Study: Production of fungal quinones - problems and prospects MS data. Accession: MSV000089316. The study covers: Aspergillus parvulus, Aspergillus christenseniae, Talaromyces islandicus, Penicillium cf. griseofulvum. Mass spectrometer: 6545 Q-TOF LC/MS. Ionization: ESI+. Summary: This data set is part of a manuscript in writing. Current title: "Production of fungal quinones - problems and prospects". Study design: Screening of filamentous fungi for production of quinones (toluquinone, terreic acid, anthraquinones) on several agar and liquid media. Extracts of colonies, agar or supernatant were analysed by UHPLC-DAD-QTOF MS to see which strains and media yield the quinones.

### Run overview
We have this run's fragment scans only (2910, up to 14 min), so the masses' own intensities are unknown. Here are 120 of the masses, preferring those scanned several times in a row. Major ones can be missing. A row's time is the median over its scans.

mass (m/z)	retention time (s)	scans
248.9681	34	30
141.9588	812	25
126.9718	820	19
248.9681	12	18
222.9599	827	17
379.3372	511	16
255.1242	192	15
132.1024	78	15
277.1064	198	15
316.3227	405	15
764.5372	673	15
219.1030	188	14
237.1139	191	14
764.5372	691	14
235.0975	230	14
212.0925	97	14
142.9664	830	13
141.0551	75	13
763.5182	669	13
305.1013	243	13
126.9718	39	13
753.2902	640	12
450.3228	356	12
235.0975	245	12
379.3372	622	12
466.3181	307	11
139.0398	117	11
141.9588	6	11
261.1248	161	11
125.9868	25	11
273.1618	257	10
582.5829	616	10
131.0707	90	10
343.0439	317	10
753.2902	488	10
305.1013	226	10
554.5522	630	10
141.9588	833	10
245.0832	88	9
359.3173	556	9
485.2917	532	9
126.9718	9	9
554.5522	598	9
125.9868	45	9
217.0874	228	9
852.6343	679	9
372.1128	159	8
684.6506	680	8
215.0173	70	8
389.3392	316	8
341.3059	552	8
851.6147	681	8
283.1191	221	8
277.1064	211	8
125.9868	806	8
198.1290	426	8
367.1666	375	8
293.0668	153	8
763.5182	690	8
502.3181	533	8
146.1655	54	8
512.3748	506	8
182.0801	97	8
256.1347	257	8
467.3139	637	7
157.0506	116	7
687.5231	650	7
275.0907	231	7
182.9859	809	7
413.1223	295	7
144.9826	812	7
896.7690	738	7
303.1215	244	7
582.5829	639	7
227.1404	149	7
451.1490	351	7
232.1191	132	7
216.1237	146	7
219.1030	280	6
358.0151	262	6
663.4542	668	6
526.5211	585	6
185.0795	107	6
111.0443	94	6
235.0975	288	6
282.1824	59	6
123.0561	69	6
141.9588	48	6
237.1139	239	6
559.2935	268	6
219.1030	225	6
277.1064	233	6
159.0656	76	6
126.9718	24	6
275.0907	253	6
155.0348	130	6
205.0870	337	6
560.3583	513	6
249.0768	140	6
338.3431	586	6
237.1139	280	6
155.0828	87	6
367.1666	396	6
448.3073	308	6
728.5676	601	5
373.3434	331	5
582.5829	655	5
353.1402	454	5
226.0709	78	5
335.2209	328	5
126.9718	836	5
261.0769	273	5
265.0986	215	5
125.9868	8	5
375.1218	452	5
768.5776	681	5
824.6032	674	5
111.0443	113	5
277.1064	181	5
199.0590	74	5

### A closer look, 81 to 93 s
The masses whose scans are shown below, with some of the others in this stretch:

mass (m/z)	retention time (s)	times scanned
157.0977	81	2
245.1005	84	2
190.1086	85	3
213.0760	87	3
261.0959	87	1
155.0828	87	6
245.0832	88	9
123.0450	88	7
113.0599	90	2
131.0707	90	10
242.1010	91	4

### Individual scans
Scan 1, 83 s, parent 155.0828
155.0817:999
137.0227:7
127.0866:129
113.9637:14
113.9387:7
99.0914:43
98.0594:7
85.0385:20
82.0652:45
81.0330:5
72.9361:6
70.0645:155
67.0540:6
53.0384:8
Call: Cyclo-prolylglycine, O=C1NCC(=O)N2CCCC12 or a close isomer (C7H10N2O2, [M+H]+). Class: Carboxylic acids and derivatives.
Assigned peaks: 53.0384 C4H5+ (loss of C3H6N2O2) | 70.0645 C4H8N+ (loss of C3H3NO2) | 82.0652 C5H8N+ (loss of C2H3NO2) | 85.0385 C3H5N2O+ (loss of C4H6O) | 98.0594 C5H8NO+ (loss of C2H3NO) | 99.0914 C5H11N2+ (loss of C2O2) | 127.0866 C6H11N2O+ (loss of CO) | 155.0817 precursor

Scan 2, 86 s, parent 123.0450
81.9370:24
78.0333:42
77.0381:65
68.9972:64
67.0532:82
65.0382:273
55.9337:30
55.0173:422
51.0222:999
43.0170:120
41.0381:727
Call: The ion is C7H7O2+.
Assigned peaks: 41.0381 C3H5+ (loss of C4H2O2) | 43.0170 C2H3O+ (loss of C5H4O) | 51.0222 C4H3+ (loss of C3H4O2) | 55.0173 C3H3O+ (loss of C4H4O) | 65.0382 C5H5+ (loss of C2H2O2) | 67.0532 C5H7+ (loss of C2O2) | 68.9972 C3HO2+ (loss of C4H6) | 77.0381 C6H5+ (loss of CH2O2)

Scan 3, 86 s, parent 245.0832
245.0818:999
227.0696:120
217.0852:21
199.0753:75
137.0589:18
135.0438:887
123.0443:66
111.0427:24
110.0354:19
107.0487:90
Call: [M+H]+ of C14H12O4. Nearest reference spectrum piceatannol, Oc1cc(O)cc(C=Cc2ccc(O)c(O)c2)c1; the fit is partial, so an isomer is as likely. Belongs to Stilbenes.
Assigned peaks: 107.0487 C7H7O+ (loss of C7H6O3) | 123.0443 C7H7O2+ (loss of C7H6O2) | 135.0438 C8H7O2+ (loss of C6H6O2) | 137.0589 C8H9O2+ (loss of C6H4O2) | 199.0753 C13H11O2+ (loss of CH2O2) | 217.0852 C13H13O3+ (loss of CO) | 227.0696 C14H11O3+ (loss of H2O) | 245.0818 precursor

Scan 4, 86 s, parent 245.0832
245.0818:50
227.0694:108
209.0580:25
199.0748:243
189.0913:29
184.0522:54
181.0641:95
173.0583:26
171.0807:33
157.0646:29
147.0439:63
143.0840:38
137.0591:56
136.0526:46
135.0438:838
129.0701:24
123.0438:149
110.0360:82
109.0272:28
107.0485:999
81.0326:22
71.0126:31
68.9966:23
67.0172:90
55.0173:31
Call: [M+H]+ of piceatannol (C14H12O4); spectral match. Oc1cc(O)cc(C=Cc2ccc(O)c(O)c2)c1 Alternative with the same formula: Oxyresveratrol (Oc1cc(O)cc(C=Cc2ccc(O)cc2O)c1). Belongs to Phenylpropanoids and polyketides / Stilbenes.
Assigned peaks: 55.0173 C3H3O+ (loss of C11H10O3) | 68.9966 C3HO2+ (loss of C11H12O2) | 71.0126 C3H3O2+ (loss of C11H10O2) | 81.0326 C5H5O+ (loss of C9H8O3) | 107.0485 C7H7O+ (loss of C7H6O3) | 109.0272 C6H5O2+ (loss of C8H8O2) | 123.0438 C7H7O2+ (loss of C7H6O2) | 129.0701 C10H9+ (loss of C4H4O4) | 135.0438 C8H7O2+ (loss of C6H6O2) | 137.0591 C8H9O2+ (loss of C6H4O2) | 157.0646 C11H9O+ (loss of C3H4O3) | 171.0807 C12H11O+ (loss of C2H2O3) | 173.0583 C11H9O2+ (loss of C3H4O2) | 181.0641 C13H9O+ (loss of CH2O2 + H2O) | 199.0748 C13H11O2+ (loss of CH2O2) | 209.0580 C14H9O2+ (loss of 2 H2O) | 227.0694 C14H11O3+ (loss of H2O) | 245.0818 precursor

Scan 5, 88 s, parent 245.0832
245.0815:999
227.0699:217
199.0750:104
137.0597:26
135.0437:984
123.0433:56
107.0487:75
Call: Formula C14H12O4, ion [M+H]+. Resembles piceatannol (Oc1cc(O)cc(C=Cc2ccc(O)c(O)c2)c1) but not peak for peak; possibly an isomer.
Assigned peaks: 107.0487 C7H7O+ (loss of C7H6O3) | 123.0433 C7H7O2+ (loss of C7H6O2) | 135.0437 C8H7O2+ (loss of C6H6O2) | 137.0597 C8H9O2+ (loss of C6H4O2) | 199.0750 C13H11O2+ (loss of CH2O2) | 227.0699 C14H11O3+ (loss of H2O) | 245.0815 precursor

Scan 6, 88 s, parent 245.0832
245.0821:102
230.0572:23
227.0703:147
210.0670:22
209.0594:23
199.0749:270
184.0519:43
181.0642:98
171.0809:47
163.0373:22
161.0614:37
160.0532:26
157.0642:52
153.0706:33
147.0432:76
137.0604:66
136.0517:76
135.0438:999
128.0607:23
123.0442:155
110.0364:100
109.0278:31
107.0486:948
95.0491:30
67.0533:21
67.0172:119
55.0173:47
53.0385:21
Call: Likely formula C14H12O4 ([M+H]+, ion C14H13O4+). Class: Stilbenes.
Chance of each structure for C14H12O4 [M+H]+: Oxyresveratrol, Oc1cc(O)cc(C=Cc2ccc(O)cc2O)c1 0.15 | piceatannol, Oc1cc(O)cc(C=Cc2ccc(O)c(O)c2)c1 0.11 | Gnetol, Oc1cc(O)cc(C=Cc2c(O)cccc2O)c1 0.04 | 5-[(E)-2-(3,5-dihydroxyphenyl)ethenyl]benzene-1,3-diol, Oc1cc(O)cc(C=Cc2cc(O)cc(O)c2)c1 0.03 | other 0.67
Assigned peaks: 55.0173 C3H3O+ (loss of C11H10O3) | 67.0172 C4H3O+ (loss of C10H10O3) | 107.0486 C7H7O+ (loss of C7H6O3) | 110.0364 C6H6O2+• | 123.0442 C7H7O2+ (loss of C7H6O2) | 135.0438 C8H7O2+ (loss of C6H6O2) | 147.0432 C9H7O2+ (loss of C5H6O2) | 157.0642 C11H9O+ (loss of C3H4O3) | 181.0642 C13H9O+ (loss of CH2O2 + H2O) | 199.0749 C13H11O2+ (loss of CH2O2) | 227.0703 C14H11O3+ (loss of H2O) | 245.0821 precursor

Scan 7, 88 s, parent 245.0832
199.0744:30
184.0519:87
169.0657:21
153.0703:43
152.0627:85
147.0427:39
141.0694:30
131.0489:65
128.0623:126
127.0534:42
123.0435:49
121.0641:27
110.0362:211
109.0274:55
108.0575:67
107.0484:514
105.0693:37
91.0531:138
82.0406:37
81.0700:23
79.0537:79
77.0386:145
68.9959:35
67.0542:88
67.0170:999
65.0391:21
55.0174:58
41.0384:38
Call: Tentatively piceatannol, Oc1cc(O)cc(C=Cc2ccc(O)c(O)c2)c1 or a related isomer (C14H12O4, [M+H]+).
Assigned peaks: 55.0174 C3H3O+ (loss of C11H10O3) | 67.0170 C4H3O+ (loss of C10H10O3) | 67.0542 C5H7+ (loss of C9H6O4) | 77.0386 C6H5+ (loss of C8H8O4) | 79.0537 C6H7+ (loss of C8H6O4) | 91.0531 C7H7+ (loss of C7H6O4) | 107.0484 C7H7O+ (loss of C7H6O3) | 109.0274 C6H5O2+ (loss of C8H8O2) | 110.0362 C6H6O2+• | 123.0435 C7H7O2+ (loss of C7H6O2) | 127.0534 C10H7+ (loss of C4H6O4) | 128.0623 C10H8+• | 131.0489 C9H7O+ (loss of C5H6O3) | 153.0703 C12H9+ (loss of C2H4O4)

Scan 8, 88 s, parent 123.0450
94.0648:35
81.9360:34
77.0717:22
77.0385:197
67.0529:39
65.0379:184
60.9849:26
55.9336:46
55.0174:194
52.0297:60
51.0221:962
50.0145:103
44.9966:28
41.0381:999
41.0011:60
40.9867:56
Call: The ion is C7H7O2+.
Assigned peaks: 41.0011 C2HO+ (loss of C5H6O) | 41.0381 C3H5+ (loss of C4H2O2) | 50.0145 C4H2+• | 51.0221 C4H3+ (loss of C3H4O2) | 55.0174 C3H3O+ (loss of C4H4O) | 65.0379 C5H5+ (loss of C2H2O2) | 77.0385 C6H5+ (loss of CH2O2)

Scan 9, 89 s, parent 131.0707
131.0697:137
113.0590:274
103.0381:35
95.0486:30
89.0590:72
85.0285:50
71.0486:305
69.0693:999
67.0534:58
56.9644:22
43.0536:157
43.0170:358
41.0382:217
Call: Mevalolactone, C6H10O3, [M+H]+, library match (level 2). SMILES CC1(O)CCOC(=O)C1.
Assigned peaks: 41.0382 C3H5+ (loss of C3H6O3) | 43.0170 C2H3O+ (loss of C4H8O2) | 43.0536 C3H7+ (loss of C3H4O3) | 67.0534 C5H7+ (loss of CH2O2 + H2O) | 69.0693 C5H9+ (loss of CH2O3) | 71.0486 C4H7O+ (loss of C2H4O2) | 85.0285 C4H5O2+ (loss of C2H6O) | 89.0590 C4H9O2+ (loss of C2H2O) | 95.0486 C6H7O+ (loss of 2 H2O) | 103.0381 C4H7O3+ (loss of C2H4) | 113.0590 C6H9O2+ (loss of H2O) | 131.0697 precursor

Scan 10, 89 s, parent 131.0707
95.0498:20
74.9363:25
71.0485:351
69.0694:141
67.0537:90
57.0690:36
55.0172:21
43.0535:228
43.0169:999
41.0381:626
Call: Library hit: Mevalolactone; C6H10O3; [M+H]+; CC1(O)CCOC(=O)C1. Isomers are not excluded.
Assigned peaks: 41.0381 C3H5+ (loss of C3H6O3) | 43.0169 C2H3O+ (loss of C4H8O2) | 43.0535 C3H7+ (loss of C3H4O3) | 57.0690 C4H9+ (loss of C2H2O3) | 67.0537 C5H7+ (loss of CH2O2 + H2O) | 69.0694 C5H9+ (loss of CH2O3) | 71.0485 C4H7O+ (loss of C2H4O2) | 95.0498 C6H7O+ (loss of 2 H2O)

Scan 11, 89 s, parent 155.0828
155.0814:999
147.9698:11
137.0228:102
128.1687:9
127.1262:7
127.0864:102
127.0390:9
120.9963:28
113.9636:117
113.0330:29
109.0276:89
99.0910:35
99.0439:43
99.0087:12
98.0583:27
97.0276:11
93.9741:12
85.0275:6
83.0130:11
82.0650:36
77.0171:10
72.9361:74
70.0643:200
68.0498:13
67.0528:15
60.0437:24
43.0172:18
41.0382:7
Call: Best ion formula, uncertain: C7H11N2O2+. Class: Carboxylic acids and derivatives.
Chance of each structure for C7H10N2O2 [M+H]+: Cyclo-prolylglycine, O=C1NCC(=O)N2CCCC12 0.36 | 3-propylidenepiperazine-2,5-dione, CCC=C1NC(=O)CNC1=O 0.04 | other 0.60
Assigned peaks: 43.0172 C2H3O+ (loss of C5H8N2O) | 60.0437 C2H6NO+ (loss of C5H5NO) | 68.0498 C4H6N+ (loss of C3H5NO2) | 70.0643 C4H8N+ (loss of C3H3NO2) | 82.0650 C5H8N+ (loss of C2H3NO2) | 83.0130 C4H3O2+ (loss of C3H8N2) | 97.0276 C5H5O2+ (loss of C2H6N2) | 99.0439 C5H7O2+ (loss of C2H4N2) | 99.0910 C5H11N2+ (loss of C2O2) | 109.0276 C6H5O2+ (loss of CH6N2) | 127.0864 C6H11N2O+ (loss of CO) | 155.0814 precursor

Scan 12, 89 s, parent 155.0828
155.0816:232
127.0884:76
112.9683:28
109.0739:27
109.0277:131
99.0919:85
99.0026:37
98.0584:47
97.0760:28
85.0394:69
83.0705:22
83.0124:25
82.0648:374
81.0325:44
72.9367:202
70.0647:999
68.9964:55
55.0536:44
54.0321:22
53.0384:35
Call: [M+H]+ of C7H10N2O2; probably Cyclo-prolylglycine, O=C1NCC(=O)N2CCCC12 or a near isomer.
Assigned peaks: 55.0536 C4H7+ (loss of C3H4N2O2) | 68.9964 C3HO2+ (loss of C4H10N2) | 70.0647 C4H8N+ (loss of C3H3NO2) | 81.0325 C5H5O+ (loss of C2H6N2O) | 82.0648 C5H8N+ (loss of C2H3NO2) | 85.0394 C3H5N2O+ (loss of C4H6O) | 99.0919 C5H11N2+ (loss of C2O2) | 109.0277 C6H5O2+ (loss of CH6N2) | 155.0816 precursor

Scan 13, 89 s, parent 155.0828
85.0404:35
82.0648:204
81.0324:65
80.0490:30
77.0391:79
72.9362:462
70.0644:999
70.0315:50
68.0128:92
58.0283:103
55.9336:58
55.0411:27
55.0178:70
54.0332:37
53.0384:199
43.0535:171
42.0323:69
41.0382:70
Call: [M+H]+ of C7H10N2O2; probably Cyclo-prolylglycine, O=C1NCC(=O)N2CCCC12 or a near isomer. Class: Carboxylic acids and derivatives. This scan alone may not settle the call.
Assigned peaks: 41.0382 C3H5+ (loss of C4H6N2O2) | 43.0535 C3H7+ (loss of C4H4N2O2) | 53.0384 C4H5+ (loss of C3H6N2O2) | 55.0178 C3H3O+ (loss of C4H8N2O) | 58.0283 C2H4NO+ (loss of C5H7NO) | 68.0128 C3H2NO+ (loss of C4H9NO) | 70.0644 C4H8N+ (loss of C3H3NO2) | 77.0391 C6H5+ (loss of CH6N2O2) | 81.0324 C5H5O+ (loss of C2H6N2O) | 82.0648 C5H8N+ (loss of C2H3NO2)

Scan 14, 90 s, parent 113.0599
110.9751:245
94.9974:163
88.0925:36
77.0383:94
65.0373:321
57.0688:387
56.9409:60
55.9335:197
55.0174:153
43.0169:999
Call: Likely formula C6H8O2 ([M+H]+, ion C6H9O2+).
Chance of each structure for C6H8O2 [M+H]+: 1,3-Cyclohexanedione, O=C1CCCC(=O)C1 0.30 | other 0.70
Assigned peaks: 43.0169 C2H3O+ (loss of C4H6O) | 55.0174 C3H3O+ (loss of C3H6O) | 57.0688 C4H9+ (loss of C2O2) | 77.0383 C6H5+ (loss of 2 H2O)

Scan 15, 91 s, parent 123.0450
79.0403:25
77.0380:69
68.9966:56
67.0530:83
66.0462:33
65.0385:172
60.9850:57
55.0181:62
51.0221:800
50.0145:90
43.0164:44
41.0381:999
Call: The ion is C7H7O2+. This scan alone may not settle the call.
Assigned peaks: 41.0381 C3H5+ (loss of C4H2O2) | 51.0221 C4H3+ (loss of C3H4O2) | 55.0181 C3H3O+ (loss of C4H4O) | 65.0385 C5H5+ (loss of C2H2O2) | 67.0530 C5H7+ (loss of C2O2) | 68.9966 C3HO2+ (loss of C4H6) | 77.0380 C6H5+ (loss of CH2O2)

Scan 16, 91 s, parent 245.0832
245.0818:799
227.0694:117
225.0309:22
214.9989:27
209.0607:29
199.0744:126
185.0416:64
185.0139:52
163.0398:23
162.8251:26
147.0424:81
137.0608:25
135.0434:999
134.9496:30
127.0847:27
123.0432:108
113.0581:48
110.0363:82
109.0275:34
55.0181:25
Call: Tentative formulas, best first: C14H13O4+, score 0.88. The first would be C14H12O4 as [M+H]+. Assuming C14H13O4+: assigned product ions: 227.0694 C14H11O3+, 199.0744 C13H11O2+, 135.0434 C8H7O2+, 123.0432 C7H7O2+. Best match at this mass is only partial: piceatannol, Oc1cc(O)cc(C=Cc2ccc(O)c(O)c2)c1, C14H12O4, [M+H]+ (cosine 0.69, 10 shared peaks).

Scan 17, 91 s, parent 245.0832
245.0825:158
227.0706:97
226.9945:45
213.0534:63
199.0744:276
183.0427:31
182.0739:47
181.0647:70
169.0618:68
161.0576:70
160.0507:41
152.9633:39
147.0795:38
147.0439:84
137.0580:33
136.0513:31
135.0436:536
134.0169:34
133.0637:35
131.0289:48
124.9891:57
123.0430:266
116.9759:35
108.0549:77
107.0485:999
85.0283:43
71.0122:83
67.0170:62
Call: Likely formula C14H12O4 ([M+H]+, ion C14H13O4+).
Chance of each structure for C14H12O4 [M+H]+: Oxyresveratrol, Oc1cc(O)cc(C=Cc2ccc(O)cc2O)c1 0.15 | piceatannol, Oc1cc(O)cc(C=Cc2ccc(O)c(O)c2)c1 0.11 | Gnetol, Oc1cc(O)cc(C=Cc2c(O)cccc2O)c1 0.04 | 5-[(E)-2-(3,5-dihydroxyphenyl)ethenyl]benzene-1,3-diol, Oc1cc(O)cc(C=Cc2cc(O)cc(O)c2)c1 0.03 | other 0.67
Assigned peaks: 67.0170 C4H3O+ (loss of C10H10O3) | 71.0122 C3H3O2+ (loss of C11H10O2) | 85.0283 C4H5O2+ (loss of C10H8O2) | 107.0485 C7H7O+ (loss of C7H6O3) | 123.0430 C7H7O2+ (loss of C7H6O2) | 135.0436 C8H7O2+ (loss of C6H6O2) | 147.0439 C9H7O2+ (loss of C5H6O2) | 181.0647 C13H9O+ (loss of CH2O2 + H2O) | 199.0744 C13H11O2+ (loss of CH2O2) | 213.0534 C13H9O3+ (loss of CH4O) | 227.0706 C14H11O3+ (loss of H2O) | 245.0825 precursor

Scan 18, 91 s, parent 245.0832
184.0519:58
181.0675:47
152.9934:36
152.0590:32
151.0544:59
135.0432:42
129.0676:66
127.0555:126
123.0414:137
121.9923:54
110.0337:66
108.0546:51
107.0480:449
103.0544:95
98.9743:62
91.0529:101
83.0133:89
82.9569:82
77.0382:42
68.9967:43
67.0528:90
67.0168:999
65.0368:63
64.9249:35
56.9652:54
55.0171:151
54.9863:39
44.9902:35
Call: Tentatively piceatannol, Oc1cc(O)cc(C=Cc2ccc(O)c(O)c2)c1 or a related isomer (C14H12O4, [M+H]+).
Assigned peaks: 55.0171 C3H3O+ (loss of C11H10O3) | 67.0168 C4H3O+ (loss of C10H10O3) | 68.9967 C3HO2+ (loss of C11H12O2) | 77.0382 C6H5+ (loss of C8H8O4) | 83.0133 C4H3O2+ (loss of C10H10O2) | 103.0544 C8H7+ (loss of C6H6O4) | 107.0480 C7H7O+ (loss of C7H6O3) | 135.0432 C8H7O2+ (loss of C6H6O2) | 151.0544 C12H7+ (loss of C2H6O4)

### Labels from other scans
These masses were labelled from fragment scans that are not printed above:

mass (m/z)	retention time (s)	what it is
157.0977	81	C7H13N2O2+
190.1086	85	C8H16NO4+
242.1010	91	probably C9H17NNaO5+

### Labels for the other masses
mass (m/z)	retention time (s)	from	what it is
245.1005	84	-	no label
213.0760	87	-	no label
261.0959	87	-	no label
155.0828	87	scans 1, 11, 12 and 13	Cyclo-prolylglycine or an isomer, C7H10N2O2 [M+H]+
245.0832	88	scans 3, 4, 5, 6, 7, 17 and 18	putatively piceatannol or an isomer, C14H12O4 [M+H]+
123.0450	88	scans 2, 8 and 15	C7H7O2+
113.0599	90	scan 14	probably C6H8O2 [M+H]+
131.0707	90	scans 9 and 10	putatively Mevalolactone, C6H10O3 [M+H]+